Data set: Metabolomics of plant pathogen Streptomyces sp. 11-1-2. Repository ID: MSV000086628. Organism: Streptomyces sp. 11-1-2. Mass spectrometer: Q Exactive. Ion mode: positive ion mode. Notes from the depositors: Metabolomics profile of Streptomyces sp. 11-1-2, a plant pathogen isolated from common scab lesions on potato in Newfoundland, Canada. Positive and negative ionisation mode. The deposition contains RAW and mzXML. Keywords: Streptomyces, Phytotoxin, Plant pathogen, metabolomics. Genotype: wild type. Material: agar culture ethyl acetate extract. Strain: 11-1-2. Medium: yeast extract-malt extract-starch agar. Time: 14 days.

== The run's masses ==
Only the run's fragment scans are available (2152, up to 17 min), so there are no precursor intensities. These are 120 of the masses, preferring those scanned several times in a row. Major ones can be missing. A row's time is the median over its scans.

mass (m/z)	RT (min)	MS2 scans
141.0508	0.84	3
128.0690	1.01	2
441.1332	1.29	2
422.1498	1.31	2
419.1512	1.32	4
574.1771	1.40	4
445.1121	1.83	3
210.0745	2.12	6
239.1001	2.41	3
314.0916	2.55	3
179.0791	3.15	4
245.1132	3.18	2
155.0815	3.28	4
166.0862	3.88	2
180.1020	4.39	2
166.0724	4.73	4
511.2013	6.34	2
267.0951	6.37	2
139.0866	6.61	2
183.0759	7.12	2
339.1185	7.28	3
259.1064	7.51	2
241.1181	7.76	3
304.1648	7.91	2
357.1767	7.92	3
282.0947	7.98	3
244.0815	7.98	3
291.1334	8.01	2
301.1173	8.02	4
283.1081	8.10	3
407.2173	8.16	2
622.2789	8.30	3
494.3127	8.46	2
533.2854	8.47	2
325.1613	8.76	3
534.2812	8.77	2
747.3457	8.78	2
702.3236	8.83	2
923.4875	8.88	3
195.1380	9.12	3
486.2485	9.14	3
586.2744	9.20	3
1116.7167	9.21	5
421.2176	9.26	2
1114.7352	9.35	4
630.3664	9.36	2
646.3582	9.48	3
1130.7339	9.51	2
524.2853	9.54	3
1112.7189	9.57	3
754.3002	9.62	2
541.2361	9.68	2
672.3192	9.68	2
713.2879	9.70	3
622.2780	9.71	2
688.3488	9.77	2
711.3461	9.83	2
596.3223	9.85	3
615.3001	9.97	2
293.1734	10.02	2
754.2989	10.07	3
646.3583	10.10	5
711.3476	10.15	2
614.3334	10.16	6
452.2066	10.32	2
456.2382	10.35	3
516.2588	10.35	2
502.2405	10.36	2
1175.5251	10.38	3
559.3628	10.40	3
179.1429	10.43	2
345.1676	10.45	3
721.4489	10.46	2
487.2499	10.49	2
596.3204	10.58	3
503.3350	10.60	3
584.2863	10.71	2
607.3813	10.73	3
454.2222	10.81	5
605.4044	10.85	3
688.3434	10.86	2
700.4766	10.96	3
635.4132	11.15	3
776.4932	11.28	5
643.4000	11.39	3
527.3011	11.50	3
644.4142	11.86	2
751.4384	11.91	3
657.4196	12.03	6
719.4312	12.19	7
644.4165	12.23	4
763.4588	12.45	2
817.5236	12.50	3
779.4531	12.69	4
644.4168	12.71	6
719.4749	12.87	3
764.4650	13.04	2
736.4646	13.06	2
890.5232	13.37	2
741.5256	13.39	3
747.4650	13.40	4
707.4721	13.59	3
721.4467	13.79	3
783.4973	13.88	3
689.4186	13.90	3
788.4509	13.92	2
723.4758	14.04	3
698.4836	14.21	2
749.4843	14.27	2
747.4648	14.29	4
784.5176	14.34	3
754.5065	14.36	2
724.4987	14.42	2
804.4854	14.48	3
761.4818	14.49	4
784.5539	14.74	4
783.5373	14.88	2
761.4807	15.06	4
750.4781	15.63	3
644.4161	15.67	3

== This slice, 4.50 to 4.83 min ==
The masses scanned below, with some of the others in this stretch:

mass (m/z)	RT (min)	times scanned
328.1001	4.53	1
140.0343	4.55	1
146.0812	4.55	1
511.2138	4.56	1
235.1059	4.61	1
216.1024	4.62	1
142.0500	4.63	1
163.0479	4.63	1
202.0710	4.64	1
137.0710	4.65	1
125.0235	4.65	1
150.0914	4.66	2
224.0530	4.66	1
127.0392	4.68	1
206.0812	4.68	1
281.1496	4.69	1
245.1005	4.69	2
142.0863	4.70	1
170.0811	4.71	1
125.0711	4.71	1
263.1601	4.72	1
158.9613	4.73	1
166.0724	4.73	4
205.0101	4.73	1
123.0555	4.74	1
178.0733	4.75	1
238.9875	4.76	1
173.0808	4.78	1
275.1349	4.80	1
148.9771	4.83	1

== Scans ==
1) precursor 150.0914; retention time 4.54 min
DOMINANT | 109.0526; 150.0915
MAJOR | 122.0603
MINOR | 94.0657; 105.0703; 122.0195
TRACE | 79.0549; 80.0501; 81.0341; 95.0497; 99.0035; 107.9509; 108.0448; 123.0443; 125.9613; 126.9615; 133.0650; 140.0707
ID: The ion is C9H12NO+. May be an in-source fragment. (p = 1.00).
Fragment ions: 150.0915: precursor; 133.0650: C9H9O+ loss of NH3; 122.0603: C7H8NO+ loss of C2H4; 109.0526: C6H7NO+•; 108.0448: C6H6NO+ loss of C3H6; 105.0703: C8H9+ loss of CH3NO; 95.0497: C6H7O+ loss of C3H5N; 94.0657: C6H8N+ loss of C3H4O; 81.0341: C5H5O+ loss of C4H7N; 80.0501: C5H6N+ loss of C4H6O; 79.0549: C6H7+ loss of C3H5NO

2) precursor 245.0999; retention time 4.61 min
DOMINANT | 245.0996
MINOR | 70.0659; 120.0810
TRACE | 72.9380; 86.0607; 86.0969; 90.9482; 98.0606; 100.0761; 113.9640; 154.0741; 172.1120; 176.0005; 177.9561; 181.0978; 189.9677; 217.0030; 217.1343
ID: Small ions: 172.1120 C12H14N+, 120.0810 C8H10N+, 100.0761 C5H10NO+, 98.0606 C5H8NO+, 86.0969 C5H12N+, 86.0607 C4H8NO+. Often a marker: 120.0810 (phenylalanine immonium); isomers are possible. No confident formula. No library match.

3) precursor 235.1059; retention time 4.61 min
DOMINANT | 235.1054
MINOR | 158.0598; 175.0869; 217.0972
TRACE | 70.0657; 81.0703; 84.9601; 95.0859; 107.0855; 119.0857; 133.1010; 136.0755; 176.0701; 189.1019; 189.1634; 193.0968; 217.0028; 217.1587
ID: Losses from the precursor: C2H2O to 193.0968, CH2O2 to 189.1019. Small ions: 136.0755 C8H10NO+, 133.1010 C10H13+, 107.0855 C8H11+, 95.0859 C7H11+, 81.0703 C6H9+, 70.0657 C4H8N+. Often a marker: 136.0755 (tyrosine immonium), 70.0657 (proline immonium); isomers are possible. No confident formula. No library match.

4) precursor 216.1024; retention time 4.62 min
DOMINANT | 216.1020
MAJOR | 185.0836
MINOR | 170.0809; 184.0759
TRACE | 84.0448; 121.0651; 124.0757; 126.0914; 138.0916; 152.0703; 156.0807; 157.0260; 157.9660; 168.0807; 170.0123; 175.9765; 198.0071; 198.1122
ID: The ion is C13H14NO2+. A better scan would help confirm this. (p = 0.91).
Fragment ions: 216.1020: precursor; 185.0836: C12H11NO+•; 184.0759: C12H10NO+ loss of CH4O; 168.0807: C12H10N+ loss of CH4O2; 156.0807: C11H10N+ loss of C2H4O2; 152.0703: C8H10NO2+ loss of C5H4; 124.0757: C7H10NO+ loss of C6H4O; 121.0651: C8H9O+ loss of C5H5NO; 84.0448: C4H6NO+

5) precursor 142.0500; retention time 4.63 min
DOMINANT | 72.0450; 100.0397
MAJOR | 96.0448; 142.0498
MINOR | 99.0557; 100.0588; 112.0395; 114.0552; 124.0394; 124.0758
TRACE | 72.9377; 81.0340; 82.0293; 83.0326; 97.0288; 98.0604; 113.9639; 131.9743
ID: The ion is C6H8NO3+. (p = 0.98).
Fragment ions: 142.0498: precursor; 124.0394: C6H6NO2+ loss of H2O; 114.0552: C5H8NO2+ loss of CO; 112.0395: C5H6NO2+ loss of CH2O; 100.0397: C4H6NO2+ loss of C2H2O; 98.0604: C5H8NO+ loss of CO2; 97.0288: C5H5O2+ loss of CH3NO; 96.0448: C5H6NO+ loss of CH2O2; 82.0293: C4H4NO+ loss of C2H4O2; 81.0340: C5H5O+ loss of CH3NO2; 72.0450: C3H6NO+ loss of C3H2O2

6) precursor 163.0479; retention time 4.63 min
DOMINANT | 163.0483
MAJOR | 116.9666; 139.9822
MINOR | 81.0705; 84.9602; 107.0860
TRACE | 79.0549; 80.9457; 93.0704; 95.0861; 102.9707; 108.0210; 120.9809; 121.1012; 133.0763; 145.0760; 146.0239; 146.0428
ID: No confident formula. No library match.

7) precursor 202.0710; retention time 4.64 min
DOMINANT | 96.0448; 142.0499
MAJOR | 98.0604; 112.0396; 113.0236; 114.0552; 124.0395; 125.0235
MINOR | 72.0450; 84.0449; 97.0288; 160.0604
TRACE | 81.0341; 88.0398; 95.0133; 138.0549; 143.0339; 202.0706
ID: The ion is C8H12NO5+. (p = 1.00).
Fragment ions: 202.0706: precursor; 160.0604: C6H10NO4+ loss of C2H2O; 143.0339: C6H7O4+ loss of C2H5NO; 142.0499: C6H8NO3+ loss of C2H4O2; 138.0549: C7H8NO2+ loss of CH2O2 + H2O; 125.0235: C6H5O3+ loss of C2H7NO2; 124.0395: C6H6NO2+ loss of C2H6O3; 114.0552: C5H8NO2+ loss of C3H4O3; 113.0236: C5H5O3+ loss of C3H7NO2; 112.0396: C5H6NO2+ loss of C3H6O3; 98.0604: C5H8NO+; 97.0288: C5H5O2+; 96.0448: C5H6NO+; 95.0133: C5H3O2+; 88.0398: C3H6NO2+; 84.0449: C4H6NO+; 81.0341: C5H5O+; 72.0450: C3H6NO+
Chance of each structure: CC(=O)NC1C(=O)OC(CO)C(O)C1O as [M+H-H2O]+ (0.17); CC(=O)NC1=CC(O)C(CO)OC1=O as [M+H]+ (0.12); CC(=O)NC1C2OCC(O2)C2OC12O as [M+H]+ (0.05); none of these (0.66)

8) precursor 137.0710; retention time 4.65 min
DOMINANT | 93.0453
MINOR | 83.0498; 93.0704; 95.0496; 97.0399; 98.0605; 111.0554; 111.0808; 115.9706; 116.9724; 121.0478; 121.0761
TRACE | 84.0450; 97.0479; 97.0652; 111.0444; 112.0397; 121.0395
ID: The ion is C7H9N2O+. (p = 0.99).
Fragment ions: 121.0395: C6H5N2O+ loss of CH4; 111.0554: C5H7N2O+ loss of C2H2; 98.0605: C5H8NO+ loss of C2HN; 97.0652: C6H9O+ loss of CN2; 97.0399: C4H5N2O+ loss of C3H4; 93.0453: C5H5N2+ loss of C2H4O; 84.0450: C4H6NO+ loss of C3H3N; 83.0498: C5H7O+ loss of C2H2N2

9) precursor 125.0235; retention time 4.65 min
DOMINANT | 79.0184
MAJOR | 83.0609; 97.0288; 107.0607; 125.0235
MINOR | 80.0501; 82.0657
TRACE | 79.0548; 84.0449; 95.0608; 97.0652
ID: Best ion formula, uncertain: C6H5O3+. (p = 0.79).
Fragment ions: 125.0235: precursor; 97.0288: C5H5O2+ loss of CO; 79.0184: C5H3O+ loss of CH2O2
Chance of each structure: O=C1C=CC(O)=CC1=O as [M+H]+ (in silico) (0.08); 2,5-Furandicarboxaldehyde, O=Cc1ccc(C=O)o1 as [M+H]+ (0.06); cis,cis-muconic acid, O=C(O)C=CC=CC(=O)O as [M+H-H2O]+ (0.05); 2-(5-oxofuran-2-ylidene)acetaldehyde, O=CC=C1C=CC(=O)O1 as [M+H]+ (0.03); none of these (0.78)

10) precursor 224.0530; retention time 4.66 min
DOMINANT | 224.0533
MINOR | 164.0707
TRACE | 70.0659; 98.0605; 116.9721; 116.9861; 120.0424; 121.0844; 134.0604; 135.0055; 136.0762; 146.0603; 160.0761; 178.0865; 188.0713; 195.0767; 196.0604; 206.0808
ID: The ion is C8H11NNaO5+. Another ion of the same compound would help confirm this.

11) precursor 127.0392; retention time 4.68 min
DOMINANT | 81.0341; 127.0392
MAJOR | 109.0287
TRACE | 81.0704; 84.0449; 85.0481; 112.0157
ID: The ion is C6H7O3+. (p = 1.00).
Fragment ions: 127.0392: precursor; 109.0287: C6H5O2+ loss of H2O; 81.0341: C5H5O+ loss of CH2O2

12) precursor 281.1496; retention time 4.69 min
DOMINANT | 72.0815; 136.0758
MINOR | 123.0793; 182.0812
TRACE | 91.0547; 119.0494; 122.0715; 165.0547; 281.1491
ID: [M+H]+ of C14H20N2O4; probably Val-Tyr, CC(C)C(N)C(=O)NC(Cc1ccc(O)cc1)C(=O)O or a near isomer. (p = 0.85). Class: Carboxylic acids and derivatives.
Fragment ions: 281.1491: precursor; 182.0812: C9H12NO3+ loss of C5H9NO; 165.0547: C9H9O3+; 136.0758: C8H10NO+; 119.0494: C8H7O+; 91.0547: C7H7+; 72.0815: C4H10N+

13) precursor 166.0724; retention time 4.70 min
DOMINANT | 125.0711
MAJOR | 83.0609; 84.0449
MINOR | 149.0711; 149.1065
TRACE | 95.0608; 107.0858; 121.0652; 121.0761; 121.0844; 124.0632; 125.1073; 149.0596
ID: Small ions: 125.0711 C6H9N2O+, 83.0609 C4H7N2+. No confident formula. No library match.

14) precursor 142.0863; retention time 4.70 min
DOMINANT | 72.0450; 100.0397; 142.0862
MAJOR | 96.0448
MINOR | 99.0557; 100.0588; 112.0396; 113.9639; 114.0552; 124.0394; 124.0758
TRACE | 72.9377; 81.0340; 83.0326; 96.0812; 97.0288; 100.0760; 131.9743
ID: The ion is C7H12NO2+. (p = 0.99).
Fragment ions: 142.0862: precursor; 124.0758: C7H10NO+ loss of H2O; 114.0552: C5H8NO2+ loss of C2H4; 112.0396: C5H6NO2+ loss of C2H6; 100.0760: C5H10NO+ loss of C2H2O; 100.0397: C4H6NO2+ loss of C3H6; 97.0288: C5H5O2+ loss of C2H7N; 96.0812: C6H10N+ loss of CH2O2; 96.0448: C5H6NO+ loss of C2H6O; 81.0340: C5H5O+ loss of C2H7NO; 72.0450: C3H6NO+ loss of C4H6O

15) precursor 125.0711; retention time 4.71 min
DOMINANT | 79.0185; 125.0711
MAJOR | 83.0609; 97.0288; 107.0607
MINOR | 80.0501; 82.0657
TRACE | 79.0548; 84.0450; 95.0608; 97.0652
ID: The ion is C6H9N2O+. (p = 0.98).
Fragment ions: 125.0711: precursor; 107.0607: C6H7N2+ loss of H2O; 95.0608: C5H7N2+ loss of CH2O; 84.0450: C4H6NO+ loss of C2H3N; 83.0609: C4H7N2+ loss of C2H2O; 82.0657: C5H8N+ loss of HNCO; 80.0501: C5H6N+ loss of CH3NO; 79.0185: C5H3O+ loss of CH6N2

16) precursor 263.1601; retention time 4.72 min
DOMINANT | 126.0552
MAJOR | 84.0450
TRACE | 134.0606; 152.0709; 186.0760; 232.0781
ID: Best ion formula, uncertain: C11H23N2O5+. (p = 0.65).
Fragment ions: 186.0760: C8H12NO4+; 152.0709: C8H10NO2+; 134.0606: C8H8NO+; 126.0552: C6H8NO2+; 84.0450: C4H6NO+

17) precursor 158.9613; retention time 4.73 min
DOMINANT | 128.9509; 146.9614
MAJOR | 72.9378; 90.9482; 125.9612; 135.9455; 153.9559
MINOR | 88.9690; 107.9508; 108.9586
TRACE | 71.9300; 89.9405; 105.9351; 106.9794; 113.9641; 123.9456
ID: Likely salt cluster ion. (p = 0.80)

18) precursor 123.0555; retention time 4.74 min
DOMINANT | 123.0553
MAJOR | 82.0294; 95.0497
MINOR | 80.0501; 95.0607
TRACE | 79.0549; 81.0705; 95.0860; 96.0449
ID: The ion is C6H7N2O+. (p = 1.00).
Fragment ions: 123.0553: precursor; 96.0449: C5H6NO+ loss of HCN; 95.0607: C5H7N2+ loss of CO; 82.0294: C4H4NO+ loss of C2H3N; 80.0501: C5H6N+ loss of HNCO

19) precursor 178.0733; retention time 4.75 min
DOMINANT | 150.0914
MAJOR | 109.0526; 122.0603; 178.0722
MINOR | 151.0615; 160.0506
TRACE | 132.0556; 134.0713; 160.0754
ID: Losses from the precursor: HCN to 151.0615. Small ions: 151.0615 C6H7N4O+, 132.0556 C7H6N3+, 122.0603 C7H8NO+. No confident formula. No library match.

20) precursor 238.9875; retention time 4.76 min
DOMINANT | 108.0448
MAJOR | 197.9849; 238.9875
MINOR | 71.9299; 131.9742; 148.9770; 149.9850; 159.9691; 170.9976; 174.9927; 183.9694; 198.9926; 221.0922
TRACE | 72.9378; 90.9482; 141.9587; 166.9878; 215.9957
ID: Likely inorganic or metal-containing ion. (p = 0.80)

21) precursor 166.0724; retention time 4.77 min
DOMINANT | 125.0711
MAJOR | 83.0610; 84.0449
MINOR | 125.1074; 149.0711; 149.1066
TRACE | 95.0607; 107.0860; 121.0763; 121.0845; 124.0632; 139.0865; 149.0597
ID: Best ion formula, uncertain: C6H8N5O+. The call may need more than this one scan. Some main peaks are unassigned, so the spectrum may be mixed.

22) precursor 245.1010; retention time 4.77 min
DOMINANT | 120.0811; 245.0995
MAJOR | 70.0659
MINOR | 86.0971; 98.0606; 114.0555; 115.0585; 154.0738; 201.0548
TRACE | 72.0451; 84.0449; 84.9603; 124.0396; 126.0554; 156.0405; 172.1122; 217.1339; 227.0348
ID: Small ions: 126.0554 C6H8NO2+, 124.0396 C6H6NO2+, 120.0811 C8H10N+, 114.0555 C5H8NO2+, 98.0606 C5H8NO+, 84.0449 C4H6NO+. Often a marker: 120.0811 (phenylalanine immonium); isomers are possible. No confident formula. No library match.

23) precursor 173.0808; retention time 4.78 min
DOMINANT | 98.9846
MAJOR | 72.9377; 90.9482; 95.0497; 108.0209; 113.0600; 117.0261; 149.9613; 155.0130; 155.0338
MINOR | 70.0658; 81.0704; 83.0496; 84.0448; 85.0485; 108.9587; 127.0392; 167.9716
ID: Losses from the precursor: C2H6O to 127.0392, C2H4O2 to 113.0600. Small ions: 127.0392 C6H7O3+, 113.0600 C6H9O2+, 95.0497 C6H7O+, 83.0496 C5H7O+, 81.0704 C6H9+. No confident formula. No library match.

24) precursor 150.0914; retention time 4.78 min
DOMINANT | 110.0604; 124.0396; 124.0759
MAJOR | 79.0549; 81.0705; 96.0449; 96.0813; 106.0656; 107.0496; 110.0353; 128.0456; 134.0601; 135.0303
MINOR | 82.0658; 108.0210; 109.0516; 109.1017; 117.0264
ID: The ion is C9H12NO+. (p = 0.98).
Fragment ions: 134.0601: C8H8NO+ loss of CH4; 124.0759: C7H10NO+ loss of C2H2; 110.0604: C6H8NO+ loss of C3H4; 109.0516: C6H7NO+•; 107.0496: C7H7O+ loss of C2H5N; 106.0656: C7H8N+ loss of C2H4O; 96.0813: C6H10N+ loss of C3H2O; 96.0449: C5H6NO+ loss of C4H6; 82.0658: C5H8N+ loss of C4H4O; 81.0705: C6H9+ loss of C3H3NO; 79.0549: C6H7+ loss of C3H5NO

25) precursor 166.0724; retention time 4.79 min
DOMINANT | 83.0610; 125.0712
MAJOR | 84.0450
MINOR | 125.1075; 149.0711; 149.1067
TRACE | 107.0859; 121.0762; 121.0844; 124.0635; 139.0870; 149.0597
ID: Best ion formula, uncertain: C6H8N5O+. The call may need more than this one scan. Some main peaks are unassigned, so the spectrum may be mixed.

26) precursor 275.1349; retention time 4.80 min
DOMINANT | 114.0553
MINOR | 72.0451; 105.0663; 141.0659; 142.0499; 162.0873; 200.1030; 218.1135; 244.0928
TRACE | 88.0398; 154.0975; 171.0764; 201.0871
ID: Likely formula C10H18N4O5 ([M+H]+, ion C10H19N4O5+). (p = 0.99).
Fragment ions: 244.0928: C9H14N3O5+ loss of CH5N; 218.1135: C8H16N3O4+ loss of C2H3NO; 201.0871: C8H13N2O4+ loss of C2H6N2O; 200.1030: C8H14N3O3+ loss of C2H5NO2; 171.0764: C7H11N2O3+; 162.0873: C5H12N3O3+; 154.0975: C7H12N3O+; 142.0499: C6H8NO3+; 141.0659: C6H9N2O2+; 114.0553: C5H8NO2+; 105.0663: C3H9N2O2+; 88.0398: C3H6NO2+; 72.0451: C3H6NO+

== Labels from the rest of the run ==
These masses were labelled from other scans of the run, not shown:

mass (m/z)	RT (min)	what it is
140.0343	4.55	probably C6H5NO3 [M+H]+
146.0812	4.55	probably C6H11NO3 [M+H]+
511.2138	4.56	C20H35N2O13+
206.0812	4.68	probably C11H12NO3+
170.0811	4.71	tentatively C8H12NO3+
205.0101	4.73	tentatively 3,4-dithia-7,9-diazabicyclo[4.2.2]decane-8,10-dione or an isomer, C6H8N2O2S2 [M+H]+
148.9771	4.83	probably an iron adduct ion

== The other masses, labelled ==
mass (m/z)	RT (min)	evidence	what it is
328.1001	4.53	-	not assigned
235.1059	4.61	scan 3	not assigned
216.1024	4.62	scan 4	probably C13H14NO2+
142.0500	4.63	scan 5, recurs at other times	C6H8NO3+ (perhaps background, or a peak's tail)
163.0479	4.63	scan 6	not assigned
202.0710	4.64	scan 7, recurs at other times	C8H12NO5+ (perhaps background, or a peak's tail)
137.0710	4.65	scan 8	C7H9N2O+
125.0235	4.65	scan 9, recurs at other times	tentatively C6H5O3+ (perhaps background, or a peak's tail)
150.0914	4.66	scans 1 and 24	C9H12NO+
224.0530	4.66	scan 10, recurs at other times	probably C8H11NNaO5+ (perhaps background, or a peak's tail)
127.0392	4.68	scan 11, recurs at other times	C6H7O3+ (perhaps background, or a peak's tail)
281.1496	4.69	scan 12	likely Val-Tyr or an isomer, C14H20N2O4 [M+H]+
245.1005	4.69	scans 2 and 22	not assigned
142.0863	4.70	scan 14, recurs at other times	C7H12NO2+ (perhaps background, or a peak's tail)
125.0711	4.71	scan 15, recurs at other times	C6H9N2O+ (perhaps background, or a peak's tail)
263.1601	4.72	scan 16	tentatively C11H23N2O5+
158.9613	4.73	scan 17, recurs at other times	probably a salt cluster ion (perhaps background, or a peak's tail)
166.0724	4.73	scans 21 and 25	tentatively C6H8N5O+ (the spectrum may be mixed)
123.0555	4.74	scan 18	C6H7N2O+
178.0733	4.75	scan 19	not assigned
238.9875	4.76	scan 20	probably an inorganic or metal-containing ion
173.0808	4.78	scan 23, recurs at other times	not assigned (perhaps background, or a peak's tail)
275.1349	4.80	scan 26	probably C10H18N4O5 [M+H]+